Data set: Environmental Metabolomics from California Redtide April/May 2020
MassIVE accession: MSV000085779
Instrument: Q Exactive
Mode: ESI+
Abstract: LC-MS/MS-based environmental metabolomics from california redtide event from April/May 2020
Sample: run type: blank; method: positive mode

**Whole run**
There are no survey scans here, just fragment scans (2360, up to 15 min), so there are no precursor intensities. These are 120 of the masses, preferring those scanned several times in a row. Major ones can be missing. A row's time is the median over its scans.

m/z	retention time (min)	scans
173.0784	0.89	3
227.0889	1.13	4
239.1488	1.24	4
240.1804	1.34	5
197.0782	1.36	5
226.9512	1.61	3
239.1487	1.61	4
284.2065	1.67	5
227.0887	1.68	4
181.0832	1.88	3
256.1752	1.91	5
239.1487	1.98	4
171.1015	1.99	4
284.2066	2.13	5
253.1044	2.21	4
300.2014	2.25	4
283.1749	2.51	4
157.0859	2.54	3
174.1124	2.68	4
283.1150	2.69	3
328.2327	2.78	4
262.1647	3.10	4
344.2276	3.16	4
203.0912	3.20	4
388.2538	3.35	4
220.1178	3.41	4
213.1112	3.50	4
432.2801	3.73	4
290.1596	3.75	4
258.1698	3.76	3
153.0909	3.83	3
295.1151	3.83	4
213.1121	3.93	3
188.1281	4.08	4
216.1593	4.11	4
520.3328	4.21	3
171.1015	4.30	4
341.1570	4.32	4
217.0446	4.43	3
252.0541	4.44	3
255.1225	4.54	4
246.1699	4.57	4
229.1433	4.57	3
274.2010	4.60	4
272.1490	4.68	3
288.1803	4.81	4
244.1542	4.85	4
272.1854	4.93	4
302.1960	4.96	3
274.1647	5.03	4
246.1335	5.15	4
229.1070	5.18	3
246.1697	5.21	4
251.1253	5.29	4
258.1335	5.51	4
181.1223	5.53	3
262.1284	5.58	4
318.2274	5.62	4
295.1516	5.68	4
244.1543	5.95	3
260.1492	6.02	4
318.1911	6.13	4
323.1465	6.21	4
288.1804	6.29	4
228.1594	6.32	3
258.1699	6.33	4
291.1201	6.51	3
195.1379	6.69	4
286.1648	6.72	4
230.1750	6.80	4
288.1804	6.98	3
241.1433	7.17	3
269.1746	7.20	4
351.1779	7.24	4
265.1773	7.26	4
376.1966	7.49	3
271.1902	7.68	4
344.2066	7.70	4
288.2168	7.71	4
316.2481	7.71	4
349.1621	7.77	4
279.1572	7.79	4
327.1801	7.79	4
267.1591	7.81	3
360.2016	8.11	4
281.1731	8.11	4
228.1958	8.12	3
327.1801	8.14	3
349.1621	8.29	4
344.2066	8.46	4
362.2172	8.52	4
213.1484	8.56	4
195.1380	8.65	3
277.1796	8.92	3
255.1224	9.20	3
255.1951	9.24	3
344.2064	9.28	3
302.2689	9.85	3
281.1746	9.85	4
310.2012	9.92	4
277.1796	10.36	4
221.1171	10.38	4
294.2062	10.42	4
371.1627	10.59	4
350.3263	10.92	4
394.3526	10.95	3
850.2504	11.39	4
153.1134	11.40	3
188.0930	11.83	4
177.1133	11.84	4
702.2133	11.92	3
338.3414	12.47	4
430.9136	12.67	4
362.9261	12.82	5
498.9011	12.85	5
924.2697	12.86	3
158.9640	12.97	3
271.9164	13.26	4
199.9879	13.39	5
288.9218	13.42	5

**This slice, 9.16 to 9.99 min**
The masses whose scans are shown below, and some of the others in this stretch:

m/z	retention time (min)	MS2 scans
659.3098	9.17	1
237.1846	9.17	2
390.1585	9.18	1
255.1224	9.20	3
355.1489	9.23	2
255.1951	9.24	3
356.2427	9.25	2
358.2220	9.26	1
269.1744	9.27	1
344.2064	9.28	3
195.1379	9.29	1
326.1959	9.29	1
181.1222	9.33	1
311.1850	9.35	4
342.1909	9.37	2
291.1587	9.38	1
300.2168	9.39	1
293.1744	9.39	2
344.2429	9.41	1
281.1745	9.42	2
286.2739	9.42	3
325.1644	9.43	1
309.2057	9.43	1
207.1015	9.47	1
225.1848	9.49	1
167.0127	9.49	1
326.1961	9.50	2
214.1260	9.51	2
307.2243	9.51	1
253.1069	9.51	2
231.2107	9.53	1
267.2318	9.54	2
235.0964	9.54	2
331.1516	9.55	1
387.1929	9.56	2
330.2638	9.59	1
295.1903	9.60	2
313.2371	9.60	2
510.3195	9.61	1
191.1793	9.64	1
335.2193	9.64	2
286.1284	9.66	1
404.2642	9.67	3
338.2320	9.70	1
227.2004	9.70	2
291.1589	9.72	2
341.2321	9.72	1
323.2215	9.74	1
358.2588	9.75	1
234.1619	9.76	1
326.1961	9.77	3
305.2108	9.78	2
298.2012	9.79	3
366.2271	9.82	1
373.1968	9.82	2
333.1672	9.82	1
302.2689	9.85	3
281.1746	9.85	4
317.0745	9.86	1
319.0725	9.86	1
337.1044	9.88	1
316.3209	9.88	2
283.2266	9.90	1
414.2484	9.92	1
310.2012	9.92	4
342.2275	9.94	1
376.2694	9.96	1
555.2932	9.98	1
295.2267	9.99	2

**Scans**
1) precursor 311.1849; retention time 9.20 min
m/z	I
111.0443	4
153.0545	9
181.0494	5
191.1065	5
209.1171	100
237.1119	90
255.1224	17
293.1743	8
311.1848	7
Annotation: Tentative composition C17H27O5+.

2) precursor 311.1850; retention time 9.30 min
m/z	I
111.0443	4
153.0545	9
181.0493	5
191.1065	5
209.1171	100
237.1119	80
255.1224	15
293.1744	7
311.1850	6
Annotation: Tentative composition C17H27O5+. (p = 0.83).
Peak assignments:
111.0443 C6H7O2+
153.0545 C8H9O3+ loss of C9H18O2
181.0493 C9H9O4+ loss of C8H18O
191.1065 C12H15O2+ loss of C5H12O3
209.1171 C12H17O3+ loss of C5H10O2
311.1850 C17H27O5+ (precursor)

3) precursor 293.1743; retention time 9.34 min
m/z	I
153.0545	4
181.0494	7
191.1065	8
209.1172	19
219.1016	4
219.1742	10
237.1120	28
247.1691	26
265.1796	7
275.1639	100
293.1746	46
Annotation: Likely formula C17H24O4 ([M+H]+, ion C17H25O4+).

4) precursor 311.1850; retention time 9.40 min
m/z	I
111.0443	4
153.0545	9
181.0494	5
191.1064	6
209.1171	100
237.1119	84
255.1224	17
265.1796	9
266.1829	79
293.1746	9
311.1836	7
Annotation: Likely formula C17H26O5 ([M+H]+, ion C17H27O5+).

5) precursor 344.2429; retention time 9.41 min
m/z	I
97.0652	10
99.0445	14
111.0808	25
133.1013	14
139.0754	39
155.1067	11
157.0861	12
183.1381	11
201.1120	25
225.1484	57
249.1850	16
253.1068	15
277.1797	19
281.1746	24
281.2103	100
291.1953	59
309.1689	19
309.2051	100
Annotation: Likely formula C18H30O5 ([M+NH4]+, ion C18H34NO5+).

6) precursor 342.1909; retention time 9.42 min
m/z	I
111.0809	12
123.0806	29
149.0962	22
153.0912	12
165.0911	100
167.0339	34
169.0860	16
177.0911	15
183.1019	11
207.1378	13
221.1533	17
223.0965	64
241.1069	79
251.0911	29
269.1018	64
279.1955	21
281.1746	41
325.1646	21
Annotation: Likely formula C17H24O6 ([M+NH4]+, ion C17H28NO6+). (p = 0.90).
Peak assignments:
111.0809 C7H11O+
149.0962 C10H13O+ loss of C7H15NO5
153.0912 C9H13O2+ loss of C8H15NO4
165.0911 C10H13O2+ loss of C7H15NO4
167.0339 C8H7O4+ loss of C9H21NO2
169.0860 C9H13O3+ loss of C8H15NO3
177.0911 C11H13O2+ loss of C6H15NO4
183.1019 C10H15O3+ loss of C7H13NO3
207.1378 C13H19O2+ loss of C4H9NO4
223.0965 C12H15O4+ loss of C5H13NO2
241.1069 C12H17O5+ loss of C5H11NO
269.1018 C13H17O6+ loss of C4H11N
325.1646 C17H25O6+ loss of NH3

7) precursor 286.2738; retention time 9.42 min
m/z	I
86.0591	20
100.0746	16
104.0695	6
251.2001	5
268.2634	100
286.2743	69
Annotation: Tentative composition C17H36NO2+. The call may need more than this one scan. (p = 0.69).
Peak assignments:
268.2634 C17H34NO+ loss of H2O
286.2743 C17H36NO2+ (precursor)

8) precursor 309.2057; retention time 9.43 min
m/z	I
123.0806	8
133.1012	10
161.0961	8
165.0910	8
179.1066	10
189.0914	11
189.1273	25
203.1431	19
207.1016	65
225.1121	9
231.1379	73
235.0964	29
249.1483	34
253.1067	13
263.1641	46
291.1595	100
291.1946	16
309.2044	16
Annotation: The ion is C18H29O4+. (p = 0.98).
Peak assignments:
133.1012 C10H13+ loss of C8H16O4
161.0961 C11H13O+ loss of C7H16O3
165.0910 C10H13O2+ loss of C8H16O2
179.1066 C11H15O2+ loss of C7H14O2
189.1273 C13H17O+ loss of C5H12O3
203.1431 C14H19O+ loss of C4H10O3
207.1016 C12H15O3+ loss of C6H14O
225.1121 C12H17O4+ loss of C6H12
231.1379 C15H19O2+
249.1483 C15H21O3+ loss of C3H8O
263.1641 C16H23O3+ loss of C2H6O
309.2044 C18H29O4+ (precursor)

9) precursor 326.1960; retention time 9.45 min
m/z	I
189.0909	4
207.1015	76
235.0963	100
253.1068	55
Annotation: Likely formula C17H24O5 ([M+NH4]+, ion C17H28NO5+).

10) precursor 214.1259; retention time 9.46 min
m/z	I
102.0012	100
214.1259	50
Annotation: [M+H]+ of C11H19NOS, probably Octhilinone, CCCCCCCCn1sccc1=O. This scan alone may not settle the call. (p = 0.80).
Possible structures for C11H19NOS [M+H]+ (probability):
Octhilinone, CCCCCCCCn1sccc1=O 80%
2-octoxy-1,3-thiazole, CCCCCCCCOc1nccs1 5%
other 15%
Peak assignments:
102.0012 C3H4NOS+ loss of C8H16
214.1259 C11H20NOS+ (precursor)

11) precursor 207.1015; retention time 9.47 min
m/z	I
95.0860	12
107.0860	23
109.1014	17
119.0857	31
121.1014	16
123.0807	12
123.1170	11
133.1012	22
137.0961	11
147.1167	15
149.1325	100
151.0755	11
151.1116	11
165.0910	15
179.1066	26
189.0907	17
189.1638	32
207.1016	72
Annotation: The ion is C12H15O3+. (p = 1.00).
Peak assignments:
95.0860 C7H11+ loss of C5H4O3
107.0860 C8H11+ loss of C4H4O3
109.1014 C8H13+ loss of C4H2O3
119.0857 C9H11+ loss of C3H4O3
123.1170 C9H15+ loss of C3O3
133.1012 C10H13+ loss of C2H2O3
151.0755 C9H11O2+ loss of C3H4O
151.1116 C10H15O+ loss of C2O2
165.0910 C10H13O2+ loss of C2H2O
179.1066 C11H15O2+ loss of CO
189.0907 C12H13O2+ loss of H2O
207.1016 C12H15O3+ (precursor)

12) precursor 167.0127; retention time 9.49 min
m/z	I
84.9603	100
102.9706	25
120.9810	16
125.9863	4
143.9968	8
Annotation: Reads as inorganic or metal-containing ion. (p = 0.80)

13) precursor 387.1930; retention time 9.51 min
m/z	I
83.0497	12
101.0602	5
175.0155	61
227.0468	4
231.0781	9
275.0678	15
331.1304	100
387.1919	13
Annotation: Tentative composition C21H27N2O5+. (p = 0.75).
Peak assignments:
83.0497 C5H7O+
101.0602 C5H9O2+
227.0468 C12H7N2O3+ loss of C9H20O2
231.0781 C12H11N2O3+ loss of C9H16O2
275.0678 C13H11N2O5+ loss of C8H16
331.1304 C17H19N2O5+ loss of C4H8
387.1919 C21H27N2O5+ (precursor)

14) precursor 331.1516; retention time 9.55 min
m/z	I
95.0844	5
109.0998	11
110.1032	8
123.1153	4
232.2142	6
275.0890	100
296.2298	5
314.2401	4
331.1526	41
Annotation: Appears at about the same time as scan 9, and together they fit one molecule, C17H24O5, as [M+NH4]+ there and [M+Na]+ here. The ion is then C17H24NaO5+.
Peak assignments:
275.0890 C13H16NaO5+ loss of C4H8
331.1526 C17H24NaO5+ (precursor)

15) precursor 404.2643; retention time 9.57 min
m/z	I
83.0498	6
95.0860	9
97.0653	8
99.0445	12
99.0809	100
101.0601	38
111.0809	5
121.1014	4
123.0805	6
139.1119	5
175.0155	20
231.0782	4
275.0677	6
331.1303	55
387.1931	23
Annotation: Likely formula C20H34O7 ([M+NH4]+, ion C20H38NO7+). (p = 0.86).
Peak assignments:
83.0498 C5H7O+
95.0860 C7H11+
97.0653 C6H9O+
99.0445 C5H7O2+
99.0809 C6H11O+
101.0601 C5H9O2+
111.0809 C7H11O+
139.1119 C9H15O+

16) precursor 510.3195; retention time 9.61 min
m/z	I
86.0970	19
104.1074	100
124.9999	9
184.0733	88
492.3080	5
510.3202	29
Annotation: A weak lead: LPC 16:1;O, C24H48NO8P, [M+H]+. (p = 0.95).
Peak assignments:
86.0970 C5H12N+
104.1074 C5H14NO+
124.9999 C2H6O4P+
184.0733 C5H15NO4P+
510.3202 C24H49NO8P+ (precursor)

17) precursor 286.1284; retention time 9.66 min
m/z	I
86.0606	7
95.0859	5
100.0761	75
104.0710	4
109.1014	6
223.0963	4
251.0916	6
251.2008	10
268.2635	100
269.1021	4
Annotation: Fragments with one fitting formula: 109.1014 C8H13+, 100.0761 C5H10NO+, 86.0606 C4H8NO+.

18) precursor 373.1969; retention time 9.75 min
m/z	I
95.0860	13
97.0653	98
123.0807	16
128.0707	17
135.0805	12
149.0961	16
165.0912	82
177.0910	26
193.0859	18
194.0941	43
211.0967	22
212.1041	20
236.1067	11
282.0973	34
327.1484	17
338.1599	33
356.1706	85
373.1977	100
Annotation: Formula only (level 4): ion C17H29N2O7+; adduct uncertain.
Peak assignments:
95.0860 C7H11+
97.0653 C6H9O+
128.0707 C6H10NO2+
135.0805 C9H11O+
149.0961 C10H13O+
165.0912 C10H13O2+
177.0910 C11H13O2+ loss of C6H16N2O5
193.0859 C11H13O3+ loss of C6H16N2O4
194.0941 C11H14O3+•
211.0967 C11H15O4+ loss of C6H14N2O3
212.1041 C11H16O4+•
338.1599 C17H24NO6+ loss of H2O + NH3
356.1706 C17H26NO7+ loss of NH3
373.1977 C17H29N2O7+ (precursor)

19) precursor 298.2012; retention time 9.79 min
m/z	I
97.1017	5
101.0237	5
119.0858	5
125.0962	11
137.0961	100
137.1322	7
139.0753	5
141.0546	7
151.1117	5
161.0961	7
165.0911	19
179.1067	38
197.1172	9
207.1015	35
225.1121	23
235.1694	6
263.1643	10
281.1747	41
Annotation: Likely formula C16H24O4 ([M+NH4]+, ion C16H28NO4+). (p = 0.96).
Peak assignments:
97.1017 C7H13+
101.0237 C4H5O3+ loss of C12H23NO
119.0858 C9H11+ loss of C7H17NO4
125.0962 C8H13O+ loss of C8H15NO3
137.1322 C10H17+ loss of C6H11NO4
139.0753 C8H11O2+ loss of C8H17NO2
141.0546 C7H9O3+ loss of C9H19NO
151.1117 C10H15O+ loss of C6H13NO3
161.0961 C11H13O+
165.0911 C10H13O2+ loss of C6H15NO2
179.1067 C11H15O2+ loss of C5H13NO2
197.1172 C11H17O3+ loss of C5H11NO
225.1121 C12H17O4+ loss of C4H11N
235.1694 C15H23O2+ loss of CH5NO2
263.1643 C16H23O3+ loss of H2O + NH3
281.1747 C16H25O4+ loss of NH3

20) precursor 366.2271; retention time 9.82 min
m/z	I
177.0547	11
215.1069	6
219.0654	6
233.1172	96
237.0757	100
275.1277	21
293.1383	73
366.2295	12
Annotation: Likely formula C20H28O5 ([M+NH4]+, ion C20H32NO5+). (p = 0.96).
Peak assignments:
177.0547 C10H9O3+ loss of C10H23NO2
233.1172 C14H17O3+ loss of C6H15NO2
237.0757 C12H13O5+ loss of C8H19N
293.1383 C16H21O5+ loss of C4H11N
366.2295 C20H32NO5+ (precursor)

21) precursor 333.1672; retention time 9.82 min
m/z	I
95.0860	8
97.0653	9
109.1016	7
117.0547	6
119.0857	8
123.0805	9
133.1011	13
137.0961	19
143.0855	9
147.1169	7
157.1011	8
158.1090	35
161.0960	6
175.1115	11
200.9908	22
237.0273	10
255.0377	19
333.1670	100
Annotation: Tentative composition C17H26NaO5+. (p = 0.64).
Peak assignments:
95.0860 C7H11+
97.0653 C6H9O+
109.1016 C8H13+
117.0547 C5H9O3+
119.0857 C9H11+
133.1011 C10H13+
143.0855 C11H11+
147.1169 C11H15+ loss of C6H11NaO5
157.1011 C12H13+
158.1090 C12H14+•
161.0960 C11H13O+ loss of C6H13NaO4
175.1115 C12H15O+ loss of C5H11NaO4
333.1670 C17H26NaO5+ (precursor)

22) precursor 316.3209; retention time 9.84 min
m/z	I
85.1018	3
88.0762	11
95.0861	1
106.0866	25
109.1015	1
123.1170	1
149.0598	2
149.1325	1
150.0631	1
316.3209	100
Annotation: The ion is C19H42NO2+. (p = 1.00).
Peak assignments:
85.1018 C6H13+
95.0861 C7H11+
109.1015 C8H13+
123.1170 C9H15+
149.1325 C11H17+
316.3209 C19H42NO2+ (precursor)

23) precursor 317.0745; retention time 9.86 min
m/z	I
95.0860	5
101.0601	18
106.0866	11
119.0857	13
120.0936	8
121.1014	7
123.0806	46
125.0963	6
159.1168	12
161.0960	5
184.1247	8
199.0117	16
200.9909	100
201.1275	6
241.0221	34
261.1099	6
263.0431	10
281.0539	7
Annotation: Likely formula C14H21BrO3 ([M+H]+, ion C14H22BrO3+). (p = 0.82).
Peak assignments:
95.0860 C7H11+
101.0601 C5H9O2+
119.0857 C9H11+ loss of C5H11BrO3
125.0963 C8H13O+ loss of C6H9BrO2
159.1168 C12H15+
161.0960 C11H13O+
199.0117 C9H12Br+ loss of C5H10O3
200.9909 C8H10BrO+ loss of C6H12O2
201.1275 C14H17O+
241.0221 C11H14BrO+ loss of C3H8O2
263.0431 C14H16Br+ loss of 3 H2O
281.0539 C14H18BrO+ loss of 2 H2O

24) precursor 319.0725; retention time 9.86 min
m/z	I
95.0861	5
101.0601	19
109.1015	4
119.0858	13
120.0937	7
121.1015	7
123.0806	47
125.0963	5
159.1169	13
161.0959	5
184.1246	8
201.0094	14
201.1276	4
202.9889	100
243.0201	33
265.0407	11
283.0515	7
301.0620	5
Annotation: Ranked ion formulas (unconfirmed): C13H16N2NaO4S+ 0.10. Mass differences fit 3 H2O to 265.0407. Fragments with one fitting formula: 159.1169 C12H15+, 119.0858 C9H11+, 101.0601 C5H9O2+, 95.0861 C7H11+.

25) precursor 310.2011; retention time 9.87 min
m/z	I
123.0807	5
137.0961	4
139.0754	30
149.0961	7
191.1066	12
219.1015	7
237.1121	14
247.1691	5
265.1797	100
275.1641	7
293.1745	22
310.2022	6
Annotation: The ion is C17H28NO4+. (p = 1.00).
Peak assignments:
139.0754 C8H11O2+ loss of C9H17NO2
149.0961 C10H13O+ loss of C7H15NO3
191.1066 C12H15O2+ loss of C5H13NO2
237.1121 C13H17O4+ loss of C4H11N
247.1691 C16H23O2+ loss of CH5NO2
265.1797 C16H25O3+ loss of CH3NO
275.1641 C17H23O3+ loss of H2O + NH3
310.2022 C17H28NO4+ (precursor)

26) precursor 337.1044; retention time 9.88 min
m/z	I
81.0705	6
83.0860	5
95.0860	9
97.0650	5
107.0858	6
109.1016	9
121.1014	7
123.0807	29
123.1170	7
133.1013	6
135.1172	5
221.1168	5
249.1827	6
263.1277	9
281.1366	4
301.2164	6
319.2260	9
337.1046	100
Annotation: Likely formula C18H18O5 ([M+Na]+, ion C18H18NaO5+). (p = 0.90).
Peak assignments:
81.0705 C6H9+
83.0860 C6H11+
95.0860 C7H11+
97.0650 C6H9O+
107.0858 C8H11+
109.1016 C8H13+
133.1013 C10H13+
135.1172 C10H15+
337.1046 C18H18NaO5+ (precursor)

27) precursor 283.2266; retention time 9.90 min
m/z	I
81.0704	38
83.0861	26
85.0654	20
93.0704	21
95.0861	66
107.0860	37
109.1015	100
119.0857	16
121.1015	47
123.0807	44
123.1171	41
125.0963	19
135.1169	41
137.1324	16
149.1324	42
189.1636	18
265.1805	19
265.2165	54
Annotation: The ion is C17H31O3+. (p = 1.00).
Peak assignments:
81.0704 C6H9+
83.0861 C6H11+
85.0654 C5H9O+ loss of C12H22O2
93.0704 C7H9+ loss of C10H22O3
95.0861 C7H11+ loss of C10H20O3
107.0860 C8H11+ loss of C9H20O3
109.1015 C8H13+ loss of C9H18O3
119.0857 C9H11+
123.1171 C9H15+ loss of C8H16O3
125.0963 C8H13O+ loss of C9H18O2
135.1169 C10H15+ loss of C7H16O3
137.1324 C10H17+ loss of C7H14O3
149.1324 C11H17+ loss of C6H14O3
189.1636 C14H21+
265.2165 C17H29O2+ loss of H2O

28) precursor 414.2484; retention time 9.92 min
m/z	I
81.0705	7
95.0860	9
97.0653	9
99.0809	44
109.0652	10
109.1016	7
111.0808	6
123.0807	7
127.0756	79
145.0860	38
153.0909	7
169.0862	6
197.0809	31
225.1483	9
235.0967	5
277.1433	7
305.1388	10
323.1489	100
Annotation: Tentative composition C21H36NO7+. (p = 0.72).
Peak assignments:
81.0705 C6H9+
95.0860 C7H11+
97.0653 C6H9O+
99.0809 C6H11O+
109.0652 C7H9O+
109.1016 C8H13+
111.0808 C7H11O+
127.0756 C7H11O2+
145.0860 C7H13O3+
153.0909 C9H13O2+
169.0862 C9H13O3+
197.0809 C10H13O4+
225.1483 C13H21O3+ loss of C8H15NO4

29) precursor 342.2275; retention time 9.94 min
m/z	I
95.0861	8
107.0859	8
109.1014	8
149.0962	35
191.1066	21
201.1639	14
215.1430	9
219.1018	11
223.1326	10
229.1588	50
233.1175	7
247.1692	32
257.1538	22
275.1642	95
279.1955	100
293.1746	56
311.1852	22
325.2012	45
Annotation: The ion is C18H32NO5+. (p = 1.00).
Peak assignments:
95.0861 C7H11+
107.0859 C8H11+
109.1014 C8H13+
149.0962 C10H13O+ loss of C8H19NO4
201.1639 C15H21+
215.1430 C15H19O+
229.1588 C16H21O+
247.1692 C16H23O2+
257.1538 C17H21O2+
275.1642 C17H23O3+
279.1955 C17H27O3+ loss of CH5NO2
293.1746 C17H25O4+
311.1852 C17H27O5+ loss of CH5N
325.2012 C18H29O5+ loss of NH3

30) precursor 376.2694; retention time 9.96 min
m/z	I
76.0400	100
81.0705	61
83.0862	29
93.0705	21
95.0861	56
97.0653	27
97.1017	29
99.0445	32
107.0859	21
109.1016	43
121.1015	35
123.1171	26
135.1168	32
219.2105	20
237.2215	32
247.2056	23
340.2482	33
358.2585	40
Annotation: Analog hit: 3-hydroxyhexadecanoyl glycine | CCCCCCCCCCCCCC(O)CC(=O)NCC(=O)O | [M+H]+ | delta +46.0055 | +CH2O2. 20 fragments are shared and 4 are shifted. Ion C19H38NO6+, neutral C19H37NO6. The scaffold is a hypothesis.
Peak assignments:
76.0400 C2H6NO2+
81.0705 C6H9+
83.0862 C6H11+
93.0705 C7H9+
95.0861 C7H11+
97.0653 C6H9O+
97.1017 C7H13+
107.0859 C8H11+
109.1016 C8H13+
123.1171 C9H15+
135.1168 C10H15+
219.2105 C16H27+
237.2215 C16H29O+ loss of C3H9NO5

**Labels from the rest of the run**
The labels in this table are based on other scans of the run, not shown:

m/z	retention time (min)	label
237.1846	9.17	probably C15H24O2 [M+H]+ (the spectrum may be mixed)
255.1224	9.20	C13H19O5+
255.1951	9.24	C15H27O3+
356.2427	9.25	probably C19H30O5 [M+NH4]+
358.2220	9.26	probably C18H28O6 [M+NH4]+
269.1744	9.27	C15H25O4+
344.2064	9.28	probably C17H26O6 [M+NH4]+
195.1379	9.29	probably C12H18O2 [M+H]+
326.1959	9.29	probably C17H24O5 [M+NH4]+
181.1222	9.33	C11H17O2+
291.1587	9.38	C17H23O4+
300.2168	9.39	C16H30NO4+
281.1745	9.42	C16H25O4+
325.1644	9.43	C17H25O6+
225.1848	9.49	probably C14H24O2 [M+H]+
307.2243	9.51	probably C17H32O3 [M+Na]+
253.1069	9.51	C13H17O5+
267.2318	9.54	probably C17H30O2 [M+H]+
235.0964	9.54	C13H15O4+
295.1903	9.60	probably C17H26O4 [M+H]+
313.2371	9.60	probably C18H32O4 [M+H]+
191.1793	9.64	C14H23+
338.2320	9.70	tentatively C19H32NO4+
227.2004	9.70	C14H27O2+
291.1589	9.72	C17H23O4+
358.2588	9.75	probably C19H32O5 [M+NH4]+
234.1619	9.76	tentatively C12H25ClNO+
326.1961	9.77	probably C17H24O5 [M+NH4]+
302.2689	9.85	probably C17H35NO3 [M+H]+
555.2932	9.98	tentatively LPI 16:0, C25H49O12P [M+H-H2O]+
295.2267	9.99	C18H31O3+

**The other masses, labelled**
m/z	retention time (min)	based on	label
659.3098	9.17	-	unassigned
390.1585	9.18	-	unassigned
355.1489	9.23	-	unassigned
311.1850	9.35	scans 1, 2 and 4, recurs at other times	probably C17H26O5 [M+H]+ (perhaps background, or a peak's tail)
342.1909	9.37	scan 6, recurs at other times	probably C17H24O6 [M+NH4]+ (perhaps background, or a peak's tail)
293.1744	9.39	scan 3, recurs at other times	probably C17H24O4 [M+H]+ (perhaps background, or a peak's tail)
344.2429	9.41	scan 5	probably C18H30O5 [M+NH4]+
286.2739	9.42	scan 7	tentatively C17H36NO2+
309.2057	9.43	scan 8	C18H29O4+
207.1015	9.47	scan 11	C12H15O3+
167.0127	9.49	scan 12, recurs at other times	probably an inorganic or metal-containing ion (perhaps background, or a peak's tail)
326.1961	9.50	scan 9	probably C17H24O5 [M+NH4]+
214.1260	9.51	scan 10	likely Octhilinone, C11H19NOS [M+H]+, usually a lab contaminant
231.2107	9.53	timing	probably [M+H-2H2O]+ of the molecule that gives 267.2318 (C17H30O2)
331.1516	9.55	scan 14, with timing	probably [M+Na]+ of the molecule that gives 326.1961 (C17H24O5)
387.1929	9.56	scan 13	tentatively C21H27N2O5+
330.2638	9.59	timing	probably [M+NH4]+ of the molecule that gives 313.2371 (C18H32O4)
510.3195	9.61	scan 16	tentatively LPC 16:1;O, C24H48NO8P [M+H]+
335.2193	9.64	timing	probably [M+Na]+ of the molecule that gives 313.2371 (C18H32O4)
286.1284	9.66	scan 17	unassigned
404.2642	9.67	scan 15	probably C20H34O7 [M+NH4]+
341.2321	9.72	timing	probably [M+H]+ of the molecule that gives 358.2588 (C19H32O5)
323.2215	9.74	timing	probably [M+H-H2O]+ of the molecule that gives 358.2588 (C19H32O5)
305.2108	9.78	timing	probably [M+H-2H2O]+ of the molecule that gives 358.2588 (C19H32O5)
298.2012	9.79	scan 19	probably C16H24O4 [M+NH4]+
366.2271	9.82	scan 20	probably C20H28O5 [M+NH4]+
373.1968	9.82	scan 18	C17H29N2O7+
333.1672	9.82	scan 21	tentatively C17H26NaO5+
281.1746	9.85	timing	probably [M+H]+ of the molecule that gives 298.2012 (C16H24O4)
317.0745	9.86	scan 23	probably C14H21BrO3 [M+H]+
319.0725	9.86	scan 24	unassigned
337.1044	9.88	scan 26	probably C18H18O5 [M+Na]+
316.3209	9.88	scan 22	C19H42NO2+
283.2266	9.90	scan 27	C17H31O3+
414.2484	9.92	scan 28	tentatively C21H36NO7+
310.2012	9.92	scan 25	C17H28NO4+
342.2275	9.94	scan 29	C18H32NO5+
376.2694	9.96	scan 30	probably C19H37NO6 [M+H]+

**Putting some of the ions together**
- At 9.50 min, 2 masses probably come from one molecule, C17H24O5: 326.1961 [M+NH4]+ and 331.1516 [M+Na]+.
- At 9.54 min, 2 masses probably come from one molecule, C17H30O2: 267.2318 [M+H]+ and 231.2107 [M+H-2H2O]+.
- At 9.60 min, 3 masses probably come from one molecule, C18H32O4: 313.2371 [M+H]+, 335.2193 [M+Na]+ and 330.2638 [M+NH4]+.
- At 9.75 min, 4 masses probably come from one molecule, C19H32O5: 358.2588 [M+NH4]+, 341.2321 [M+H]+, 323.2215 [M+H-H2O]+ and 305.2108 [M+H-2H2O]+.
- At 9.79 min, 2 masses probably come from one molecule, C16H24O4: 298.2012 [M+NH4]+ and 281.1746 [M+H]+.